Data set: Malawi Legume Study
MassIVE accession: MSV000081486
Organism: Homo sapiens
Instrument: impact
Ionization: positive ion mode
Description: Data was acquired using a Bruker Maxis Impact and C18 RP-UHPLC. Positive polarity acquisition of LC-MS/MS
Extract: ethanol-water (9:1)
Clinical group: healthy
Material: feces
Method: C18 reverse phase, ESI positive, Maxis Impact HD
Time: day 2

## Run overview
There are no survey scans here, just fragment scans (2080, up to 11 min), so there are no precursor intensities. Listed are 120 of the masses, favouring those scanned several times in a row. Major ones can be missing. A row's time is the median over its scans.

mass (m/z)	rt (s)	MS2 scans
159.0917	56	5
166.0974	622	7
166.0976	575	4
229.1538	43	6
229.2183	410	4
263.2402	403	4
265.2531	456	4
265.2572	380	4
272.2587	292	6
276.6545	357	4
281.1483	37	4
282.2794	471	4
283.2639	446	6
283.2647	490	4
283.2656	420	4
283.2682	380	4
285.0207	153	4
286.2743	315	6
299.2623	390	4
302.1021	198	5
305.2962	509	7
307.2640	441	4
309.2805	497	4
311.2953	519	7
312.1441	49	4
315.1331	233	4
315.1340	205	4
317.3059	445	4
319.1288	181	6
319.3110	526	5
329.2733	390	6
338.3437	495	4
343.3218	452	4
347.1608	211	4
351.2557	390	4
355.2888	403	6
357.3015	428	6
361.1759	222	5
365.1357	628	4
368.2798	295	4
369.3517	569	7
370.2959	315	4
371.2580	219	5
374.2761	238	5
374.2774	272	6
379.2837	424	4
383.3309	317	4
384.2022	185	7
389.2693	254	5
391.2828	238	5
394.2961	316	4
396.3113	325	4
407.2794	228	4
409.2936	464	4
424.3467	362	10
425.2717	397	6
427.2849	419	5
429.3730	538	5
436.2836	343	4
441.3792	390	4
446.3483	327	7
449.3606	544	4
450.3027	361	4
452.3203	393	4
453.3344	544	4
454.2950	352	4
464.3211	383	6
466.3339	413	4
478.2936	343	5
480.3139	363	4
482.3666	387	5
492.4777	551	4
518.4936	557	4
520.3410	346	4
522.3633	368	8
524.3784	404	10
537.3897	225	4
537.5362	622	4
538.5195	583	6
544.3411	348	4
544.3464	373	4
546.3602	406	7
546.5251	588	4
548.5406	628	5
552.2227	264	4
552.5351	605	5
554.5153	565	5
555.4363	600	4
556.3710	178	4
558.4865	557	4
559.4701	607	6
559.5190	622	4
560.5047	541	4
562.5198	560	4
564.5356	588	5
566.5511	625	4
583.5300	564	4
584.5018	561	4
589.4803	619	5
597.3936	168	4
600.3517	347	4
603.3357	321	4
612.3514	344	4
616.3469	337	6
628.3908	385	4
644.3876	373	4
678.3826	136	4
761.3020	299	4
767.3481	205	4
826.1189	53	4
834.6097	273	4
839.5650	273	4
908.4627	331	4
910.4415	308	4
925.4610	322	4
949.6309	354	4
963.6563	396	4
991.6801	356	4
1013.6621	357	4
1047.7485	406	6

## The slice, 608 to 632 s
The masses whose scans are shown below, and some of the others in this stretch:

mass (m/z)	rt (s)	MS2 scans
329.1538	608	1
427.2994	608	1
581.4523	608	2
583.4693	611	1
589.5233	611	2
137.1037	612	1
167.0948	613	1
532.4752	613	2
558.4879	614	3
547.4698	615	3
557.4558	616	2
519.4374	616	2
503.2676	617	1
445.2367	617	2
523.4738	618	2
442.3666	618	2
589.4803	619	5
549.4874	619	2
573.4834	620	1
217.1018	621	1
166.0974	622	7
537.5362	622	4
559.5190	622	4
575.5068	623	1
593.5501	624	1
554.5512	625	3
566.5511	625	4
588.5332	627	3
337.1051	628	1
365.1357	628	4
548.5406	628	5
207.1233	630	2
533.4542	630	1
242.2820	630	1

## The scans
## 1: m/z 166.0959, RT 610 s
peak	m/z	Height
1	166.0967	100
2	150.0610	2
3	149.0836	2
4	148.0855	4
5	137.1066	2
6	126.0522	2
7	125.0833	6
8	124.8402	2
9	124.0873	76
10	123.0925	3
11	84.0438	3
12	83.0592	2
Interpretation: Ion C8H12N3O+, likely [M+H]+ of C8H11N3O; structure open.
Peak assignments:
- m/z 123.0925 C7H11N2+ (loss of HNCO)
- m/z 124.0873 C6H10N3+ (loss of C2H2O)
- m/z 148.0855 C8H10N3+ (loss of H2O)
- m/z 166.0967 C8H12N3O+ (precursor)
Candidates for C8H11N3O [M+H]+, with the chance of each:
- CC(=O)Nc1ccc(C)c(N)n1 (in silico) 8%
- CC(=O)Nc1cc(C)cc(N)n1 (in silico) 4%
- CC(=O)Nc1nc(N)ccc1C (in silico) 3%
- something else 85%

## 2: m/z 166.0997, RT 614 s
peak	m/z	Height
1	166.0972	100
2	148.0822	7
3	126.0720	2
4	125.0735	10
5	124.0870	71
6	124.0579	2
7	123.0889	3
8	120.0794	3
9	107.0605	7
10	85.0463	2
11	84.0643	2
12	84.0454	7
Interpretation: Ion C8H12N3O+, likely [M+H]+ of C8H11N3O; structure open.
Peak assignments:
- m/z 84.0454 C4H6NO+ (loss of C4H6N2)
- m/z 107.0605 C6H7N2+ (loss of C2H5NO)
- m/z 124.0870 C6H10N3+ (loss of C2H2O)
- m/z 166.0972 C8H12N3O+ (precursor)
Candidates for C8H11N3O [M+H]+, with the chance of each:
- CC(=O)Nc1ccc(C)c(N)n1 (in silico) 8%
- N-(2,4-diaminophenyl)acetamide, CC(=O)Nc1ccc(N)cc1N 8%
- CC(=O)Nc1nc(N)ccc1C (in silico) 4%
- CC(=O)Nc1cc(C)cc(N)n1 (in silico) 4%
- something else 76%

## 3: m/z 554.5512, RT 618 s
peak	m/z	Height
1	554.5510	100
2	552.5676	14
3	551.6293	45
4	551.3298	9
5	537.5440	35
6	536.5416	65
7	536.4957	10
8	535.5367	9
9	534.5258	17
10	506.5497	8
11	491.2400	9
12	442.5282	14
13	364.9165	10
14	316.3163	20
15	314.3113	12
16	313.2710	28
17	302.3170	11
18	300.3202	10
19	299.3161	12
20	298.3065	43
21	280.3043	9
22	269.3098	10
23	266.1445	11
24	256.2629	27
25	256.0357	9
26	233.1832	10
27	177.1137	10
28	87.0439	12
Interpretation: Ion formula probably C35H72NO3+.

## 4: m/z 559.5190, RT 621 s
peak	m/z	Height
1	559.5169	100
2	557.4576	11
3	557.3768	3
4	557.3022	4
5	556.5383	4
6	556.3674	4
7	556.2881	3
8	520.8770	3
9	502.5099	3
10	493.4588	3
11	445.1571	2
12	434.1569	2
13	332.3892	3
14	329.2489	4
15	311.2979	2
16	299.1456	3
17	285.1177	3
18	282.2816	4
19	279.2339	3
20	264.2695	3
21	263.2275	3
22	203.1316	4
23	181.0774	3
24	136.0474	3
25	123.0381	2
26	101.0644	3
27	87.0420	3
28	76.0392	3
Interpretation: Ion formula probably C34H68N2NaO2+. Another ion of the same compound would help confirm this.

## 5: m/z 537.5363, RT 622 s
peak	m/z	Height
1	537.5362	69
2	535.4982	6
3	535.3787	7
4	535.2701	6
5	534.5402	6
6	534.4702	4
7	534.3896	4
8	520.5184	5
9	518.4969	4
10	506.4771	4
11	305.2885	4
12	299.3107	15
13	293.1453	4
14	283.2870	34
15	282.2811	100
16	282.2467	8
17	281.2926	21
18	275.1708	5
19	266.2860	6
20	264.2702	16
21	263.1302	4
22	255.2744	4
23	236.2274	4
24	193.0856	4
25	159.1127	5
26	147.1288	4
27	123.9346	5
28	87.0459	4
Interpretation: Tentatively N-[2-(hexadecanoylamino)ethyl]hexadecanamide, CCCCCCCCCCCCCCCC(=O)NCCNC(=O)CCCCCCCCCCCCCCC or a related isomer (C34H68N2O2, [M+H]+). This scan alone may not settle the call.
Peak assignments:
- m/z 159.1127 C7H15N2O2+
- m/z 264.2702 C18H34N+
- m/z 266.2860 C18H36N+
- m/z 281.2926 C18H37N2+
- m/z 282.2811 C18H36NO+
- m/z 537.5362 C34H69N2O2+ (precursor)

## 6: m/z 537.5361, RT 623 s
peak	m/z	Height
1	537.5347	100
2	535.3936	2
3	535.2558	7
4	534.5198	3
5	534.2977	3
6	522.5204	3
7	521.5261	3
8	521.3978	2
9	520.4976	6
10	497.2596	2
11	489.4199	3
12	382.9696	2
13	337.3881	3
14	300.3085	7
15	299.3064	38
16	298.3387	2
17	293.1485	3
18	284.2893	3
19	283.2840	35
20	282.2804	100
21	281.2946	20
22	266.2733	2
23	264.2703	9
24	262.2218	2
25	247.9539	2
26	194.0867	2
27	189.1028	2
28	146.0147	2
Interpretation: Tentatively N-[2-(hexadecanoylamino)ethyl]hexadecanamide, CCCCCCCCCCCCCCCC(=O)NCCNC(=O)CCCCCCCCCCCCCCC or a related isomer (C34H68N2O2, [M+H]+).
Peak assignments:
- m/z 264.2703 C18H34N+
- m/z 281.2946 C18H37N2+
- m/z 282.2804 C18H36NO+
- m/z 299.3064 C18H39N2O+
- m/z 537.5347 C34H69N2O2+ (precursor)

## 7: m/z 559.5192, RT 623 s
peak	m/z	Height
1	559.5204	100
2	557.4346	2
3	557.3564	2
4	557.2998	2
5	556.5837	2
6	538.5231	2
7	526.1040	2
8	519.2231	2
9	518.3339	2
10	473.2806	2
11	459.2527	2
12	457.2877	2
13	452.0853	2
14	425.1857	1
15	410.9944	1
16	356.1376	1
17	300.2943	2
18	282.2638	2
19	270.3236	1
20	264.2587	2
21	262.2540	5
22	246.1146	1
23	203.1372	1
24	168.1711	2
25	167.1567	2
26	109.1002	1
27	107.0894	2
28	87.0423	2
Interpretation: Elutes with scan 5, and the two masses fit one molecule, C34H68N2O2, as [M+H]+ there and [M+Na]+ here. The ion is then C34H68N2NaO2+.

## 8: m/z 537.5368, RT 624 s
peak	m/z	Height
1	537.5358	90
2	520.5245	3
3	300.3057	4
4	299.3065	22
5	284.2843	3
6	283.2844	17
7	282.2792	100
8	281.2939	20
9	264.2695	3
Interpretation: Tentatively N-[2-(hexadecanoylamino)ethyl]hexadecanamide, CCCCCCCCCCCCCCCC(=O)NCCNC(=O)CCCCCCCCCCCCCCC or a related isomer (C34H68N2O2, [M+H]+).
Peak assignments:
- m/z 281.2939 C18H37N2+
- m/z 282.2792 C18H36NO+
- m/z 299.3065 C18H39N2O+
- m/z 537.5358 C34H69N2O2+ (precursor)

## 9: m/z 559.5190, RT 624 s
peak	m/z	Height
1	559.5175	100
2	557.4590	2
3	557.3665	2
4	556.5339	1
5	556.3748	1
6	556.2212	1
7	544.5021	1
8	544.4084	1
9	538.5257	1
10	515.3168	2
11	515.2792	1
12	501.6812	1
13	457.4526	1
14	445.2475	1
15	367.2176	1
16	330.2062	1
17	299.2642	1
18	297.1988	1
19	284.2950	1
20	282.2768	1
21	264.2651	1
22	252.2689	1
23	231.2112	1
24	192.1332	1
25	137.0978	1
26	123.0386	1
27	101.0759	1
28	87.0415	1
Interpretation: Elutes with scan 5, and together they fit one molecule, C34H68N2O2, as [M+H]+ there and [M+Na]+ here. The ion is then C34H68N2NaO2+.

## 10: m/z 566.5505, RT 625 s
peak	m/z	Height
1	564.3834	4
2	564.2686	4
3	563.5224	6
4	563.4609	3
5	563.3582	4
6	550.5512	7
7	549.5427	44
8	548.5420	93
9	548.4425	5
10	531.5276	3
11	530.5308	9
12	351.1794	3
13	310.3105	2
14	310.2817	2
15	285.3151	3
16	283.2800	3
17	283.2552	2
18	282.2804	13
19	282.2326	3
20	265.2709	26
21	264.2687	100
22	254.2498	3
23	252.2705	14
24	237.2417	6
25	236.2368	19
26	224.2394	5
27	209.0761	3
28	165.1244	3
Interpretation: [M+H]+ of Cer 18:1;O2/18:0, C36H71NO3 (rule-based lipid annotation). Double-bond positions are not determined.
Peak assignments:
- m/z 224.2394 C15H30N+
- m/z 236.2368 C16H30N+
- m/z 252.2705 C17H34N+
- m/z 264.2687 C18H34N+
- m/z 282.2804 C18H36NO+
- m/z 530.5308 C36H68NO+ (loss of 2 H2O)
- m/z 548.5420 C36H70NO2+ (loss of H2O)

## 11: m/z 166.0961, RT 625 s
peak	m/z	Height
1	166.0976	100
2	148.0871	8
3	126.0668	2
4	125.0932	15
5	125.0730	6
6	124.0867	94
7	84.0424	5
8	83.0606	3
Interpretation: Ion C8H12N3O+, likely [M+H]+ of C8H11N3O; structure open.
Peak assignments:
- m/z 124.0867 C6H10N3+ (loss of C2H2O)
- m/z 148.0871 C8H10N3+ (loss of H2O)
- m/z 166.0976 C8H12N3O+ (precursor)
Candidates for C8H11N3O [M+H]+, with the chance of each:
- CC(=O)Nc1ccc(C)c(N)n1 (in silico) 8%
- CC(=O)Nc1cc(C)cc(N)n1 (in silico) 4%
- CC(=O)Nc1nc(N)ccc1C (in silico) 3%
- something else 85%

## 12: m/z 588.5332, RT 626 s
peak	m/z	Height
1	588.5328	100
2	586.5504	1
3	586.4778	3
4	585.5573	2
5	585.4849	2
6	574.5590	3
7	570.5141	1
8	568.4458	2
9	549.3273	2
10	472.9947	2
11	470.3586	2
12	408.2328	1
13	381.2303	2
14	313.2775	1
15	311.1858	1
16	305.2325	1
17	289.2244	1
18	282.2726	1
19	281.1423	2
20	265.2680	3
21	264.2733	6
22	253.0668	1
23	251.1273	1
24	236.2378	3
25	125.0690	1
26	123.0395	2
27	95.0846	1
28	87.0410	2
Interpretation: Comes out with scan 10, and the two masses fit one molecule, C36H71NO3, as [M+H]+ there and [M+Na]+ here. Without that clue: Ion formula probably C38H70NO3+. This scan alone may not settle the call.

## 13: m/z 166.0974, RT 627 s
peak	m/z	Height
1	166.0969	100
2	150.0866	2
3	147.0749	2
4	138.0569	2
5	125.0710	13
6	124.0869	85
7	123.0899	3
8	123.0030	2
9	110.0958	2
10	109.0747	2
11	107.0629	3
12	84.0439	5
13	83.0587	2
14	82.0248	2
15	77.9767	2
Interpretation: Ion C8H12N3O+, likely [M+H]+ of C8H11N3O; structure open.
Peak assignments:
- m/z 84.0439 C4H6NO+ (loss of C4H6N2)
- m/z 124.0869 C6H10N3+ (loss of C2H2O)
- m/z 125.0710 C6H9N2O+ (loss of C2H3N)
- m/z 166.0969 C8H12N3O+ (precursor)
Candidates for C8H11N3O [M+H]+, with the chance of each:
- CC(=O)Nc1ccc(C)c(N)n1 (in silico) 8%
- CC(=O)Nc1cc(C)cc(N)n1 (in silico) 4%
- CC(=O)Nc1nc(N)ccc1C (in silico) 3%
- something else 85%

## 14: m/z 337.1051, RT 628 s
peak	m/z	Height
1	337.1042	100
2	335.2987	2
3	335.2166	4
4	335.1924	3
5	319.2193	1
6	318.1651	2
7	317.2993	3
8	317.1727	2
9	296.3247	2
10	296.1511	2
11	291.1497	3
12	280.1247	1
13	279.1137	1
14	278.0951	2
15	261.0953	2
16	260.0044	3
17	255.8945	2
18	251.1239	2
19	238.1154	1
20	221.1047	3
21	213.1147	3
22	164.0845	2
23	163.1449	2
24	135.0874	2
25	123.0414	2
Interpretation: Ion formula probably C18H18NaO5+. This scan alone may not settle the call.

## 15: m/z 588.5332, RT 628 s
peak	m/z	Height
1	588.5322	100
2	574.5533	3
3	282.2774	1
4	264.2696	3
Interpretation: Appears at about the same time as scan 10, and together they fit one molecule, C36H71NO3, as [M+H]+ there and [M+Na]+ here. That would make the ion C36H71NNaO3+.
Peak assignments:
- m/z 264.2696 C18H34N+
- m/z 282.2774 C18H36NO+
- m/z 588.5322 C36H71NNaO3+ (precursor)

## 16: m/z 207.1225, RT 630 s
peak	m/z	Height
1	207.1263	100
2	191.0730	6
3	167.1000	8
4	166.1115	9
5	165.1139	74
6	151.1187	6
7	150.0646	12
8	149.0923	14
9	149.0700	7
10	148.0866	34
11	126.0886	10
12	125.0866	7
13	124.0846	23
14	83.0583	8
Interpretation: Ion C10H15N4O+, likely [M+H]+ of C10H14N4O; structure open.
Peak assignments:
- m/z 148.0866 C8H10N3+ (loss of C2H5NO)
- m/z 149.0700 C8H9N2O+ (loss of C2H6N2)
- m/z 150.0646 C7H8N3O+ (loss of C3H7N)
- m/z 165.1139 C8H13N4+ (loss of C2H2O)
- m/z 207.1263 C10H15N4O+ (precursor)

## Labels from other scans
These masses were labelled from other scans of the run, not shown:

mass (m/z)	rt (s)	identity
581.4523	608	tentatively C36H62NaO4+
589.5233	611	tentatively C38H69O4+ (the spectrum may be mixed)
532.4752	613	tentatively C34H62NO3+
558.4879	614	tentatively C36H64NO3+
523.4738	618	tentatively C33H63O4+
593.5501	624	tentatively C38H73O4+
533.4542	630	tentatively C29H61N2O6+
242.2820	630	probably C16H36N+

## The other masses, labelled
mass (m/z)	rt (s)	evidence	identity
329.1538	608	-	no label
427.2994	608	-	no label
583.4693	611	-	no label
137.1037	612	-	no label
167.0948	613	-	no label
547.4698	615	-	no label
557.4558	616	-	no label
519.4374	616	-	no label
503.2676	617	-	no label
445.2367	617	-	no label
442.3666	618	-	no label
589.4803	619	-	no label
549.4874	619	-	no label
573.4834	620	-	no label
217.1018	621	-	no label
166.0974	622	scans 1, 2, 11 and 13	probably C8H11N3O [M+H]+
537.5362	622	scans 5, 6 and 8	tentatively N-[2-(hexadecanoylamino)ethyl]hexadecanamide or an isomer, C34H68N2O2 [M+H]+, usually a lab contaminant
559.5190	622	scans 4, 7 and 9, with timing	probably [M+Na]+ of the molecule that gives 537.5362 (tentatively N-[2-(hexadecanoylamino)ethyl]hexadecanamide or an isomer), usually a lab contaminant
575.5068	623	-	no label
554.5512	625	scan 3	tentatively C35H72NO3+
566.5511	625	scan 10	Cer 18:1;O2/18:0, C36H71NO3 [M+H]+
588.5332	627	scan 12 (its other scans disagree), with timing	tentatively C38H70NO3+, though it may just be [M+Na]+ of the molecule that gives 566.5511 (Cer 18:1;O2/18:0)
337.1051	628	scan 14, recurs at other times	tentatively C18H18NaO5+ (perhaps background, or a peak's tail)
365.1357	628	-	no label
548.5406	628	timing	probably [M+H-H2O]+ of the molecule that gives 566.5511 (Cer 18:1;O2/18:0)
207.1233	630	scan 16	probably C10H14N4O [M+H]+

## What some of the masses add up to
- At 622 s, 2 masses probably come from one molecule, tentatively N-[2-(hexadecanoylamino)ethyl]hexadecanamide or an isomer (C34H68N2O2), usually a lab contaminant: 537.5362 [M+H]+ and 559.5190 [M+Na]+.
- At 625 s, 2 masses probably come from one molecule, Cer 18:1;O2/18:0 (C36H71NO3): 566.5511 [M+H]+ and 548.5406 [M+H-H2O]+.